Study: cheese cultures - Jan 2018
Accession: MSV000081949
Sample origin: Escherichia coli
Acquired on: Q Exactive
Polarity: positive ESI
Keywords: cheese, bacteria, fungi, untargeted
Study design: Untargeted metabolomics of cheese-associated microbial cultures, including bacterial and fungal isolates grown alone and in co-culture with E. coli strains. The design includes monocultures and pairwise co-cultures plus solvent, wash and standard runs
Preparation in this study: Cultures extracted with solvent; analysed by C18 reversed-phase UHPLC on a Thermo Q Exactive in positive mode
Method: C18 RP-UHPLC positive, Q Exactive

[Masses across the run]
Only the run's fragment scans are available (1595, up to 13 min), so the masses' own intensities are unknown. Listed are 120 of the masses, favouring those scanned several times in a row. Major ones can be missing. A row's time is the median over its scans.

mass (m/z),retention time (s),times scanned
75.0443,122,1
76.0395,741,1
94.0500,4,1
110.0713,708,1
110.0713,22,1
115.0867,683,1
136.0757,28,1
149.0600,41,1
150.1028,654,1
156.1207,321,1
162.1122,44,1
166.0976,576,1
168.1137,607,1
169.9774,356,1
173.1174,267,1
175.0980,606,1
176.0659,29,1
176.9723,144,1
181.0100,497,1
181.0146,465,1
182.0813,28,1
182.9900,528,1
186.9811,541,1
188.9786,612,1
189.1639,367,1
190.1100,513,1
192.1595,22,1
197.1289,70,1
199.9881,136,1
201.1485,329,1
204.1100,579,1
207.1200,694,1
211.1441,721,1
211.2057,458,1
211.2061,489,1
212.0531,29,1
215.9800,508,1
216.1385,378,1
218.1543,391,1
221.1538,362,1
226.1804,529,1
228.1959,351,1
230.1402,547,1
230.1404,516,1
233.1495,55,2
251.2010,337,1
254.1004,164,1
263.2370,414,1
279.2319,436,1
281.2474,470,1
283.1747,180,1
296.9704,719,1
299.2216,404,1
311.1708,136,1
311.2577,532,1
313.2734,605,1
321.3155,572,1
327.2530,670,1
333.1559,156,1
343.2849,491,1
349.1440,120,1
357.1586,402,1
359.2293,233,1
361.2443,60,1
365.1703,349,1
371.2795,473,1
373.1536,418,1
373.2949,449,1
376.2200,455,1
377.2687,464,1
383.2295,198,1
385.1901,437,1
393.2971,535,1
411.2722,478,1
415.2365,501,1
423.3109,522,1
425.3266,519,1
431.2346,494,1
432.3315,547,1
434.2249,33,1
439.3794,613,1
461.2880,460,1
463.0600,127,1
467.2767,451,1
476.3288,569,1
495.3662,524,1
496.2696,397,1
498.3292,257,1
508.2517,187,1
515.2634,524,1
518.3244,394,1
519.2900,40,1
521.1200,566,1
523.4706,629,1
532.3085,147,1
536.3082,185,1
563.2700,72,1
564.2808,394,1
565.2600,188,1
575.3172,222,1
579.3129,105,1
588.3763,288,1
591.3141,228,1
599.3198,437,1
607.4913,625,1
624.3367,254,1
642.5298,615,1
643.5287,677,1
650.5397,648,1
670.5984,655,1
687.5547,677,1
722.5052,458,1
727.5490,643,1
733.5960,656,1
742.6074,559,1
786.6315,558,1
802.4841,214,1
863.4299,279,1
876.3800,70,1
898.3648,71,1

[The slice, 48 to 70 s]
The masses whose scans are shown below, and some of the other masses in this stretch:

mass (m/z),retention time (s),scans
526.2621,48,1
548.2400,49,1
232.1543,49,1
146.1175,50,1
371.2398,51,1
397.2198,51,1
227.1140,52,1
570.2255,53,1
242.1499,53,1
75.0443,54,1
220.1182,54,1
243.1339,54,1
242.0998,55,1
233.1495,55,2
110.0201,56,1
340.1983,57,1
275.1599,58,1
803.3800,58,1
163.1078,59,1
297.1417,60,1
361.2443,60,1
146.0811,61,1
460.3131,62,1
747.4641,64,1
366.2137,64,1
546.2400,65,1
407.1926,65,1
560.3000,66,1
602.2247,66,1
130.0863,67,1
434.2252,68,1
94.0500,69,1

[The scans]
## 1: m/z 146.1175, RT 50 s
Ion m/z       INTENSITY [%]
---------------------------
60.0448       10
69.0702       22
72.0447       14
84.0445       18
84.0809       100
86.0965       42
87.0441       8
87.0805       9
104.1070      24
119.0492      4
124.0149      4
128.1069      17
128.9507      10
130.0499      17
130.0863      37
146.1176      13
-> The ion is C7H16NO2+.
Peak assignments:
- m/z 60.0448 C2H6NO+ loss of C5H10O
- m/z 69.0702 C5H9+ loss of C2H7NO2
- m/z 72.0447 C3H6NO+ loss of C4H10O
- m/z 84.0445 C4H6NO+
- m/z 84.0809 C5H10N+ loss of C2H6O2
- m/z 86.0965 C5H12N+ loss of C2H4O2
- m/z 87.0441 C4H7O2+ loss of C3H9N
- m/z 87.0805 C5H11O+ loss of C2H5NO
- m/z 104.1070 C5H14NO+ loss of C2H2O
- m/z 128.1069 C7H14NO+ loss of H2O
- m/z 130.0863 C6H12NO2+ loss of CH4
- m/z 146.1176 C7H16NO2+ precursor

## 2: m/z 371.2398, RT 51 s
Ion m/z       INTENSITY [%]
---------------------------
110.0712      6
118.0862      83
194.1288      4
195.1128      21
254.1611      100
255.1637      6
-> By mass alone: 118.0862 C5H12NO2+, 110.0712 C5H8N3+. Candidate ion formulas, none certain: C16H31N6O4+ 0.18.

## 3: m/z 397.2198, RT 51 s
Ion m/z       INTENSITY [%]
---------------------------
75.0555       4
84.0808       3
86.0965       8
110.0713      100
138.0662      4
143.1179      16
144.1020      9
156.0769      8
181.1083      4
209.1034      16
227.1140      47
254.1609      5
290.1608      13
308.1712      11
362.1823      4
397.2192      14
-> C17H29N6O5+; most likely C17H28N6O5 as [M+H]+. No structure assigned.
Peak assignments:
- m/z 86.0965 C5H12N+
- m/z 110.0713 C5H8N3+
- m/z 138.0662 C6H8N3O+
- m/z 143.1179 C7H15N2O+
- m/z 144.1020 C7H14NO2+
- m/z 156.0769 C6H10N3O2+
- m/z 209.1034 C9H13N4O2+
- m/z 227.1140 C9H15N4O3+
- m/z 254.1609 C11H20N5O2+
- m/z 290.1608 C14H20N5O2+
- m/z 308.1712 C14H22N5O3+ loss of C3H7NO2
- m/z 362.1823 C17H24N5O4+ loss of H2O + NH3
- m/z 397.2192 C17H29N6O5+ precursor
Candidates for C17H28N6O5 [M+H]+, with the chance of each:
- CC(C)CC(NC(=O)CN)C(=O)NC(Cc1cnc[nH]1)C(=O)NC(C)C(=O)O (in silico): 0.12
- CCC(C)C(NC(=O)CN)C(=O)NC(Cc1cnc[nH]1)C(=O)NC(C)C(=O)O (in silico): 0.10
- other: 0.78

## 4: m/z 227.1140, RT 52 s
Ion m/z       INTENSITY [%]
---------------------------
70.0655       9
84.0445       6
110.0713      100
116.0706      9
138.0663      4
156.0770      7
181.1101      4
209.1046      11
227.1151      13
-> The ion is C9H15N4O3+.
Peak assignments:
- m/z 70.0655 C4H8N+
- m/z 84.0445 C4H6NO+
- m/z 110.0713 C5H8N3+
- m/z 116.0706 C5H10NO2+
- m/z 156.0770 C6H10N3O2+ loss of C3H5NO
- m/z 227.1151 C9H15N4O3+ precursor

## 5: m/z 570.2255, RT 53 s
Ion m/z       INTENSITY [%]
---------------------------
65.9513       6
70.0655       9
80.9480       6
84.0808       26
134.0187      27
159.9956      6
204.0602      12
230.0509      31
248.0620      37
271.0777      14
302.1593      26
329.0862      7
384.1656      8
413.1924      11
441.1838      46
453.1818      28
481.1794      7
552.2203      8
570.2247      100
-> Neutral losses: C5H7NO3 to 441.1838. By mass alone: 84.0808 C5H10N+, 70.0655 C4H8N+. Commonly read as 84.0808 (lysine or pipecolate immonium), 70.0655 (proline immonium), though other structures fit.

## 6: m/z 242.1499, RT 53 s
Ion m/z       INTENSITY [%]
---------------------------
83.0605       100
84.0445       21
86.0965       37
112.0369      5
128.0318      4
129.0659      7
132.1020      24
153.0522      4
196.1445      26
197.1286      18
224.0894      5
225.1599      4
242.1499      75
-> The ion is C11H20N3O3+. Likely class: Carboxylic acids and derivatives.
Peak assignments:
- m/z 83.0605 C4H7N2+
- m/z 84.0445 C4H6NO+
- m/z 86.0965 C5H12N+
- m/z 129.0659 C5H9N2O2+
- m/z 132.1020 C6H14NO2+
- m/z 196.1445 C10H18N3O+ loss of CH2O2
- m/z 197.1286 C10H17N2O2+ loss of CH3NO
- m/z 242.1499 C11H20N3O3+ precursor
Candidates, with the chance of each:
- Gln-Leu, CC(C)CC(NC(=O)C(N)CCC(N)=O)C(=O)O as [M+H-H2O]+: 0.08
- CC(C)CC1NC(=O)C(CCC(N)=O)NC1=O as [M+H]+: 0.06
- Gln-Ile, CCC(C)C(NC(=O)C(N)CCC(N)=O)C(=O)O as [M+H-H2O]+: 0.03
- other: 0.83

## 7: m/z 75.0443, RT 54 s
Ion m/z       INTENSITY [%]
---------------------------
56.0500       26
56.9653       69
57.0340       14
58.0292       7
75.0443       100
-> Ion formula probably C3H7O2+.

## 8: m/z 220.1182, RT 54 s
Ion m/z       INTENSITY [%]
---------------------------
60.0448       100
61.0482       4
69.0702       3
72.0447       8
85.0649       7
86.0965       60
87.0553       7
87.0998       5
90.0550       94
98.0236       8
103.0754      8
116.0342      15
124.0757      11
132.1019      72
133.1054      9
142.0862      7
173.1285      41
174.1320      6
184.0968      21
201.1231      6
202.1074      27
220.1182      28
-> Likely pantothenic acid, CC(C)(CO)C(O)C(=O)NCCC(=O)O (C9H17NO5, [M+H]+).
Peak assignments:
- m/z 60.0448 C2H6NO+
- m/z 72.0447 C3H6NO+
- m/z 85.0649 C5H9O+
- m/z 86.0965 C5H12N+
- m/z 90.0550 C3H8NO2+
- m/z 98.0236 C4H4NO2+
- m/z 103.0754 C5H11O2+ from *C(O)C(C)(C)CO
- m/z 116.0342 C4H6NO3+ from *C(=O)NCCC(=O)O
- m/z 124.0757 C7H10NO+
- m/z 132.1019 C6H14NO2+ loss of C3H4O3
- m/z 142.0862 C7H12NO2+ loss of C2H6O3
- m/z 184.0968 C9H14NO3+ loss of 2 H2O
- m/z 202.1074 C9H16NO4+ loss of H2O
- m/z 220.1182 C9H18NO5+ precursor
Candidates for C9H17NO5 [M+H]+, with the chance of each:
- pantothenic acid, CC(C)(CO)C(O)C(=O)NCCC(=O)O: 0.83
- other: 0.17

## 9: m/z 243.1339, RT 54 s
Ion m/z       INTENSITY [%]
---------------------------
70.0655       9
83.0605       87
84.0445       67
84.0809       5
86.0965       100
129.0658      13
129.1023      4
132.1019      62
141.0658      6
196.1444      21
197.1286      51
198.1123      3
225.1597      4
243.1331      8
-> The ion is C11H19N2O4+.
Peak assignments:
- m/z 70.0655 C4H8N+
- m/z 83.0605 C4H7N2+
- m/z 84.0445 C4H6NO+
- m/z 84.0809 C5H10N+
- m/z 86.0965 C5H12N+
- m/z 129.0658 C5H9N2O2+
- m/z 132.1019 C6H14NO2+
- m/z 141.0658 C6H9N2O2+
- m/z 197.1286 C10H17N2O2+ loss of CH2O2
- m/z 243.1331 C11H19N2O4+ precursor

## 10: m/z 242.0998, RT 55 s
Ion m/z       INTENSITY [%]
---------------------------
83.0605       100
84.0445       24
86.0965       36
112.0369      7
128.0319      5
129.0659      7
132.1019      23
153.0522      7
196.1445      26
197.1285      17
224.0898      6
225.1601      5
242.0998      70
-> Appears at about the same time as scan 8, and together they fit one molecule, C9H17NO5, as [M+H]+ there and [M+Na]+ here. That would make the ion C9H17NNaO5+.

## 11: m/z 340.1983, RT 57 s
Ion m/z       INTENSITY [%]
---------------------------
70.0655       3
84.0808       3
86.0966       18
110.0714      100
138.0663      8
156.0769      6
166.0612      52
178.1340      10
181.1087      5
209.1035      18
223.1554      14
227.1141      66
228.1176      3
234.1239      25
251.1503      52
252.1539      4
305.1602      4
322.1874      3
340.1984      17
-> C15H26N5O4+; most likely C15H25N5O4 as [M+H]+. No structure assigned.
Peak assignments:
- m/z 86.0966 C5H12N+
- m/z 110.0714 C5H8N3+
- m/z 138.0663 C6H8N3O+
- m/z 156.0769 C6H10N3O2+
- m/z 166.0612 C7H8N3O2+
- m/z 178.1340 C10H16N3+
- m/z 181.1087 C8H13N4O+
- m/z 209.1035 C9H13N4O2+
- m/z 223.1554 C11H19N4O+
- m/z 227.1141 C9H15N4O3+
- m/z 234.1239 C12H16N3O2+
- m/z 251.1503 C12H19N4O2+ loss of C3H7NO2
- m/z 340.1984 C15H26N5O4+ precursor
Candidates for C15H25N5O4 [M+H]+, with the chance of each:
- CCC(C)C(N)C(=O)NC(Cc1cnc[nH]1)C(=O)NC(C)C(=O)O: 0.46
- CC(C)CC(N)C(=O)NC(Cc1cnc[nH]1)C(=O)NC(C)C(=O)O: 0.04
- other: 0.50

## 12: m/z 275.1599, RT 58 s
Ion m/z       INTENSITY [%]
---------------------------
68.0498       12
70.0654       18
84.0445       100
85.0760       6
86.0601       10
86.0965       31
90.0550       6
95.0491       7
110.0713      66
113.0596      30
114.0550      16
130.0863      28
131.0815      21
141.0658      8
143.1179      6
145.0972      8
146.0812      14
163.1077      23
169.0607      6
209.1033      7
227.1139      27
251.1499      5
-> C12H23N2O5+; most likely C12H22N2O5 as [M+H]+. No structure assigned. A better scan would help confirm this.
Peak assignments:
- m/z 68.0498 C4H6N+
- m/z 70.0654 C4H8N+
- m/z 84.0445 C4H6NO+
- m/z 85.0760 C4H9N2+
- m/z 86.0601 C4H8NO+
- m/z 86.0965 C5H12N+
- m/z 90.0550 C3H8NO2+
- m/z 95.0491 C6H7O+
- m/z 113.0596 C6H9O2+
- m/z 114.0550 C5H8NO2+
- m/z 130.0863 C6H12NO2+
- m/z 131.0815 C5H11N2O2+
- m/z 141.0658 C6H9N2O2+
- m/z 143.1179 C7H15N2O+
- m/z 145.0972 C6H13N2O2+
- m/z 146.0812 C6H12NO3+
- m/z 163.1077 C6H15N2O3+
Candidates for C12H22N2O5 [M+H]+, with the chance of each:
- COC(=O)C(N)CCCN(O)C(=O)C=C(C)CCO (in silico): 0.17
- other: 0.83

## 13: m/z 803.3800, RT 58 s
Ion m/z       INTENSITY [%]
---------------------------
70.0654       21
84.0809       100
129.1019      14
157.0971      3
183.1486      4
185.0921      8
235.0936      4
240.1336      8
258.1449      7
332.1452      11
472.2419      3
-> C33H55N8O15+; most likely C33H54N8O15 as [M+H]+. No structure assigned.
Peak assignments:
- m/z 70.0654 C4H8N+
- m/z 84.0809 C5H10N+
- m/z 129.1019 C6H13N2O+
- m/z 183.1486 C10H19N2O+
- m/z 185.0921 C8H13N2O3+
- m/z 240.1336 C11H18N3O3+
- m/z 258.1449 C11H20N3O4+
- m/z 332.1452 C13H22N3O7+
Candidates for C33H54N8O15 [M+H]+, with the chance of each:
- CC(C)C(NC(=O)C(CC(=O)O)NC(=O)C(CCC(=O)O)NC(=O)C(N)CCCCN)C(=O)N1CCCC1C(=O)NC(CO)C(=O)NC(CCC(=O)O)C(=O)O (in silico): 0.20
- other: 0.80

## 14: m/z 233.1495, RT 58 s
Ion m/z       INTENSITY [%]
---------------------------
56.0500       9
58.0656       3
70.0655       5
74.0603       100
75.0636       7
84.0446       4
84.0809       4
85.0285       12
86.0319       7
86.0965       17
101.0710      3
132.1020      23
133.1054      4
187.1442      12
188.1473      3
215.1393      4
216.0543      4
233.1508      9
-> C10H21N2O4+; most likely C10H20N2O4 as [M+H]+. No structure assigned.
Peak assignments:
- m/z 56.0500 C3H6N+
- m/z 70.0655 C4H8N+
- m/z 74.0603 C3H8NO+
- m/z 85.0285 C4H5O2+
- m/z 86.0965 C5H12N+
- m/z 132.1020 C6H14NO2+
- m/z 187.1442 C9H19N2O2+ loss of CH2O2
- m/z 233.1508 C10H21N2O4+ precursor

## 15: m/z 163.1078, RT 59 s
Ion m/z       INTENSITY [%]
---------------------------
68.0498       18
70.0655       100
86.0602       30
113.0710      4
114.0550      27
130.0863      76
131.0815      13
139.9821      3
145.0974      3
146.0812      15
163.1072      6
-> The ion is C6H15N2O3+. Likely class: Carboxylic acids and derivatives.
Peak assignments:
- m/z 68.0498 C4H6N+
- m/z 70.0655 C4H8N+ loss of C2H7NO3
- m/z 86.0602 C4H8NO+ loss of C2H7NO2
- m/z 113.0710 C5H9N2O+
- m/z 114.0550 C5H8NO2+
- m/z 131.0815 C5H11N2O2+ loss of CH4O
- m/z 146.0812 C6H12NO3+ loss of NH3
- m/z 163.1072 C6H15N2O3+ precursor

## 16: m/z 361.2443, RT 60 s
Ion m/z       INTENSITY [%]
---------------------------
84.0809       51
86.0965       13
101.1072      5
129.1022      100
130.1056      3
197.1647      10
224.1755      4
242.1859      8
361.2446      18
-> Tentatively Leu-Lys-Thr, CC(C)CC(N)C(=O)NC(CCCCN)C(=O)NC(C(=O)O)C(C)O or a related isomer (C16H32N4O5, [M+H]+).
Peak assignments:
- m/z 84.0809 C5H10N+
- m/z 86.0965 C5H12N+
- m/z 101.1072 C5H13N2+
- m/z 129.1022 C6H13N2O+
- m/z 197.1647 C11H21N2O+
- m/z 242.1859 C12H24N3O2+
- m/z 361.2446 C16H33N4O5+ precursor

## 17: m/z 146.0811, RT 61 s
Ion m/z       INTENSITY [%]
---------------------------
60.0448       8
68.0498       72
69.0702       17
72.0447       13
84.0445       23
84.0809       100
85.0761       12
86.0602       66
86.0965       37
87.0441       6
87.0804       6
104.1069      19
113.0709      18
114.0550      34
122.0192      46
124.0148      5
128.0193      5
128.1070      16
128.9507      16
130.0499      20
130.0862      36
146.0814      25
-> The ion is C6H12NO3+.
Peak assignments:
- m/z 60.0448 C2H6NO+ loss of C4H6O2
- m/z 68.0498 C4H6N+ loss of C2H6O3
- m/z 69.0702 C5H9+ loss of CH3NO3
- m/z 72.0447 C3H6NO+ loss of C3H6O2
- m/z 84.0445 C4H6NO+ loss of C2H6O2
- m/z 84.0809 C5H10N+ loss of CH2O3
- m/z 86.0602 C4H8NO+ loss of C2H4O2
- m/z 87.0441 C4H7O2+ loss of C2H5NO
- m/z 87.0804 C5H11O+ loss of CHNO2
- m/z 114.0550 C5H8NO2+ loss of CH4O
- m/z 130.0499 C5H8NO3+ loss of CH4
- m/z 146.0814 C6H12NO3+ precursor

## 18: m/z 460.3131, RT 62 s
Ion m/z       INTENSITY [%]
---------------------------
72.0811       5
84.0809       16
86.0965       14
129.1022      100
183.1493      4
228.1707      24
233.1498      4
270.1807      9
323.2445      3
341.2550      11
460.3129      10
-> C21H42N5O6+; most likely C21H41N5O6 as [M+H]+. No structure assigned.
Peak assignments:
- m/z 72.0811 C4H10N+
- m/z 84.0809 C5H10N+
- m/z 86.0965 C5H12N+
- m/z 129.1022 C6H13N2O+
- m/z 183.1493 C10H19N2O+
- m/z 228.1707 C11H22N3O2+
- m/z 233.1498 C10H21N2O4+
- m/z 270.1807 C13H24N3O3+
- m/z 341.2550 C17H33N4O3+
- m/z 460.3129 C21H42N5O6+ precursor

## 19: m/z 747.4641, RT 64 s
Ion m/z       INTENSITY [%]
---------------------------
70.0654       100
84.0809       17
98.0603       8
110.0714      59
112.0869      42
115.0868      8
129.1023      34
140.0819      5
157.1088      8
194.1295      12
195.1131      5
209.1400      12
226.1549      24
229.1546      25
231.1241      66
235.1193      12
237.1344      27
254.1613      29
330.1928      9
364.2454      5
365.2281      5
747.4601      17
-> By mass alone: 140.0819 C6H10N3O+, 129.1023 C6H13N2O+, 115.0868 C5H11N2O+, 112.0869 C5H10N3+, 110.0714 C5H8N3+, 98.0603 C5H8NO+, 84.0809 C5H10N+, 70.0654 C4H8N+. Commonly read as 110.0714 (histidine immonium), 84.0809 (lysine or pipecolate immonium), 70.0654 (proline immonium), though other structures fit.

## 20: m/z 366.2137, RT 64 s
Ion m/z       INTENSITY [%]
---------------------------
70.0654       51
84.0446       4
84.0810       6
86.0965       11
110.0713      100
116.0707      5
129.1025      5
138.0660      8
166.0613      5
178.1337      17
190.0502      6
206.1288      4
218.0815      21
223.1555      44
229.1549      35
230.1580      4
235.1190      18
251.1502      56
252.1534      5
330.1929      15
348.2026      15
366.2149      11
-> Tentatively CC(C)CC(N)C(=O)NC(Cc1cnc[nH]1)C(=O)N1CCCC1C(=O)O or a related isomer (C17H27N5O4, [M+H]+).
Peak assignments:
- m/z 70.0654 C4H8N+
- m/z 84.0810 C5H10N+
- m/z 86.0965 C5H12N+
- m/z 110.0713 C5H8N3+
- m/z 116.0707 C5H10NO2+
- m/z 129.1025 C6H13N2O+
- m/z 138.0660 C6H8N3O+
- m/z 166.0613 C7H8N3O2+
- m/z 178.1337 C10H16N3+
- m/z 190.0502 C10H8NO3+
- m/z 218.0815 C12H12NO3+
- m/z 223.1555 C11H19N4O+
- m/z 229.1549 C11H21N2O3+
- m/z 235.1190 C11H15N4O2+
- m/z 251.1502 C12H19N4O2+
- m/z 330.1929 C17H24N5O2+ loss of 2 H2O
- m/z 348.2026 C17H26N5O3+ loss of H2O
- m/z 366.2149 C17H28N5O4+ precursor

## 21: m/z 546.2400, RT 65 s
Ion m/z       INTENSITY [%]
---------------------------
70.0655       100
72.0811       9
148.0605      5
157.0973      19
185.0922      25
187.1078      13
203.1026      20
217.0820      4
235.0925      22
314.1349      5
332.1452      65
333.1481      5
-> By mass alone: 157.0973 C7H13N2O2+, 72.0811 C4H10N+, 70.0655 C4H8N+. Commonly read as 70.0655 (proline immonium), though other structures fit.

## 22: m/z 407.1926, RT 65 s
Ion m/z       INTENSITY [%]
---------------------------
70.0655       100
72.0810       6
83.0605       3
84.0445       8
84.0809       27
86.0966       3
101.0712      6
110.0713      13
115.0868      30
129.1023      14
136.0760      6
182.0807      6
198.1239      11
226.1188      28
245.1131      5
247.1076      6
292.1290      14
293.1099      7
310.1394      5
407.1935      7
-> Likely Pro-Gln-Tyr, NC(=O)CCC(NC(=O)C1CCCN1)C(=O)NC(Cc1ccc(O)cc1)C(=O)O or a close isomer (C19H26N4O6, [M+H]+).
Peak assignments:
- m/z 70.0655 C4H8N+
- m/z 72.0810 C4H10N+
- m/z 84.0445 C4H6NO+
- m/z 84.0809 C5H10N+
- m/z 101.0712 C4H9N2O+
- m/z 110.0713 C5H8N3+
- m/z 115.0868 C5H11N2O+
- m/z 129.1023 C6H13N2O+
- m/z 136.0760 C8H10NO+
- m/z 182.0807 C9H12NO3+
- m/z 198.1239 C9H16N3O2+
- m/z 226.1188 C10H16N3O3+
- m/z 245.1131 C10H17N2O5+
- m/z 247.1076 C13H15N2O3+
- m/z 292.1290 C14H18N3O4+
- m/z 310.1394 C14H20N3O5+ loss of C5H7NO
- m/z 407.1935 C19H27N4O6+ precursor

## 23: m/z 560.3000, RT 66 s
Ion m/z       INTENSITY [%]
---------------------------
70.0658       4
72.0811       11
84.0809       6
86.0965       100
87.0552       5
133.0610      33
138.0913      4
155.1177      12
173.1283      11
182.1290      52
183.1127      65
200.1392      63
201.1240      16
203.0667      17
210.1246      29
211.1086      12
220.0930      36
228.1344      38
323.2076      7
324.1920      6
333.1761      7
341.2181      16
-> Candidate ion formulas, none certain: C26H46N3O8S+ 0.52. Top candidate: [M+H]+ of C26H45N3O8S. Assuming C26H46N3O8S+: assigned ions: 341.2181 C15H33O8+, 324.1920 C16H26N3O4+, 323.2076 C15H31O7+, 228.1344 C10H18N3O3+, 220.0930 C7H14N3O5+, 211.1086 C10H15N2O3+, 210.1246 C10H16N3O2+, 203.0667 C7H11N2O5+, 201.1240 C9H17N2O3+, 200.1392 C9H18N3O2+, 183.1127 C9H15N2O2+, 182.1290 C9H16N3O+, 173.1283 C8H17N2O2+, 155.1177 C8H15N2O+, 133.0610 C4H9N2O3+, 87.0552 C3H7N2O+, 86.0965 C5H12N+, 84.0809 C5H10N+, 72.0811 C4H10N+, 70.0658 C4H8N+.

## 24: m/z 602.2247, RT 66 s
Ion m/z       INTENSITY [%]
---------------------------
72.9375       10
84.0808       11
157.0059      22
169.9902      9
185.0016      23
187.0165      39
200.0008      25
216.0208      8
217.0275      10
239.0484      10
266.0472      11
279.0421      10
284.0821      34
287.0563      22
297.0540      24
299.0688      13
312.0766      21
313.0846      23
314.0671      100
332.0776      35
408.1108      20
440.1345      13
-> By mass alone: 84.0808 C5H10N+.

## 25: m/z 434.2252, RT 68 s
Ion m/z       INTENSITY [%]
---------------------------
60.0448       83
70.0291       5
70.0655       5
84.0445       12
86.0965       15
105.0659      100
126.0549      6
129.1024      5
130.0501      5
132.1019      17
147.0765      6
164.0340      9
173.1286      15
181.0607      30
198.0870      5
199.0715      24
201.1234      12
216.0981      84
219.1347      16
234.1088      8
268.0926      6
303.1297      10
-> C17H32N5O8+; most likely C17H31N5O8 as [M+H]+. No structure assigned.
Peak assignments:
- m/z 60.0448 C2H6NO+
- m/z 70.0291 C3H4NO+
- m/z 70.0655 C4H8N+
- m/z 84.0445 C4H6NO+
- m/z 86.0965 C5H12N+
- m/z 105.0659 C3H9N2O2+
- m/z 126.0549 C6H8NO2+
- m/z 129.1024 C6H13N2O+
- m/z 130.0501 C5H8NO3+
- m/z 132.1019 C6H14NO2+
- m/z 147.0765 C5H11N2O3+
- m/z 164.0340 C8H6NO3+
- m/z 173.1286 C8H17N2O2+
- m/z 181.0607 C8H9N2O3+
- m/z 198.0870 C8H12N3O3+
- m/z 199.0715 C8H11N2O4+
- m/z 201.1234 C9H17N2O3+
- m/z 216.0981 C8H14N3O4+
- m/z 219.1347 C9H19N2O4+
- m/z 234.1088 C8H16N3O5+
- m/z 303.1297 C11H19N4O6+
Candidates for C17H31N5O8 [M+H]+, with the chance of each:
- CC(C)CC(NC(=O)C(CO)NC(=O)C(CCC(N)=O)NC(=O)C(N)CO)C(=O)O (in silico): 0.15
- CCC(C)C(NC(=O)C(CO)NC(=O)C(CCC(N)=O)NC(=O)C(N)CO)C(=O)O (in silico): 0.04
- other: 0.81

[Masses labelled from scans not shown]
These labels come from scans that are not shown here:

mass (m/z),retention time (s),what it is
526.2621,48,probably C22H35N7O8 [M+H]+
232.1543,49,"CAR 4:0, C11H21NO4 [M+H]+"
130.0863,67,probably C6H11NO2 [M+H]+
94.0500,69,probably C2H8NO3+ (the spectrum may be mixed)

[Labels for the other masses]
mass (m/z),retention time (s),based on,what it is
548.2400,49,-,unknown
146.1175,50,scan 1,C7H16NO2+
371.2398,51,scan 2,unknown
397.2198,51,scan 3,probably C17H28N6O5 [M+H]+
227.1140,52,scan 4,C9H15N4O3+
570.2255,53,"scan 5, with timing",probably [M+2Na-H]+ of the molecule that gives 526.2621 (C22H35N7O8)
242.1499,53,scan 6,C11H20N3O3+
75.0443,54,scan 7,tentatively C3H7O2+
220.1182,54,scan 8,"likely pantothenic acid, C9H17NO5 [M+H]+"
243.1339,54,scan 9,C11H19N2O4+
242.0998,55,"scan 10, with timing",probably [M+Na]+ of the molecule that gives 220.1182 (likely pantothenic acid)
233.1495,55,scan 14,probably C10H20N2O4 [M+H]+
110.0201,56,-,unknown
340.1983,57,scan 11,probably C15H25N5O4 [M+H]+
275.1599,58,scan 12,probably C12H22N2O5 [M+H]+
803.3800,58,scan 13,probably C33H54N8O15 [M+H]+
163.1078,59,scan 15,C6H15N2O3+
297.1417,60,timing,probably [M+Na]+ of the molecule that gives 275.1599 (C12H22N2O5)
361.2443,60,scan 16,"tentatively Leu-Lys-Thr or an isomer, C16H32N4O5 [M+H]+"
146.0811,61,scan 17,C6H12NO3+
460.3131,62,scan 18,probably C21H41N5O6 [M+H]+
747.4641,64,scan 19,unknown
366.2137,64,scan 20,"tentatively CC(C)CC(N)C(=O)NC(Cc1cnc[nH]1)C(=O)N1CCCC1C(=O)O or an isomer, C17H27N5O4 [M+H]+"
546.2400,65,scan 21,unknown
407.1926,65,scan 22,"likely Pro-Gln-Tyr or an isomer, C19H26N4O6 [M+H]+"
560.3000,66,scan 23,unknown
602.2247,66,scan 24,unknown
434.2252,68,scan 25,probably C17H31N5O8 [M+H]+

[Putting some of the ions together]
- At 48 s, 2 masses probably come from one molecule, C22H35N7O8: 526.2621 [M+H]+ and 570.2255 [M+2Na-H]+.
- At 54 s, 2 masses probably come from one molecule, likely pantothenic acid (C9H17NO5): 220.1182 [M+H]+ and 242.0998 [M+Na]+.
- At 58 s, 2 masses probably come from one molecule, C12H22N2O5: 275.1599 [M+H]+ and 297.1417 [M+Na]+.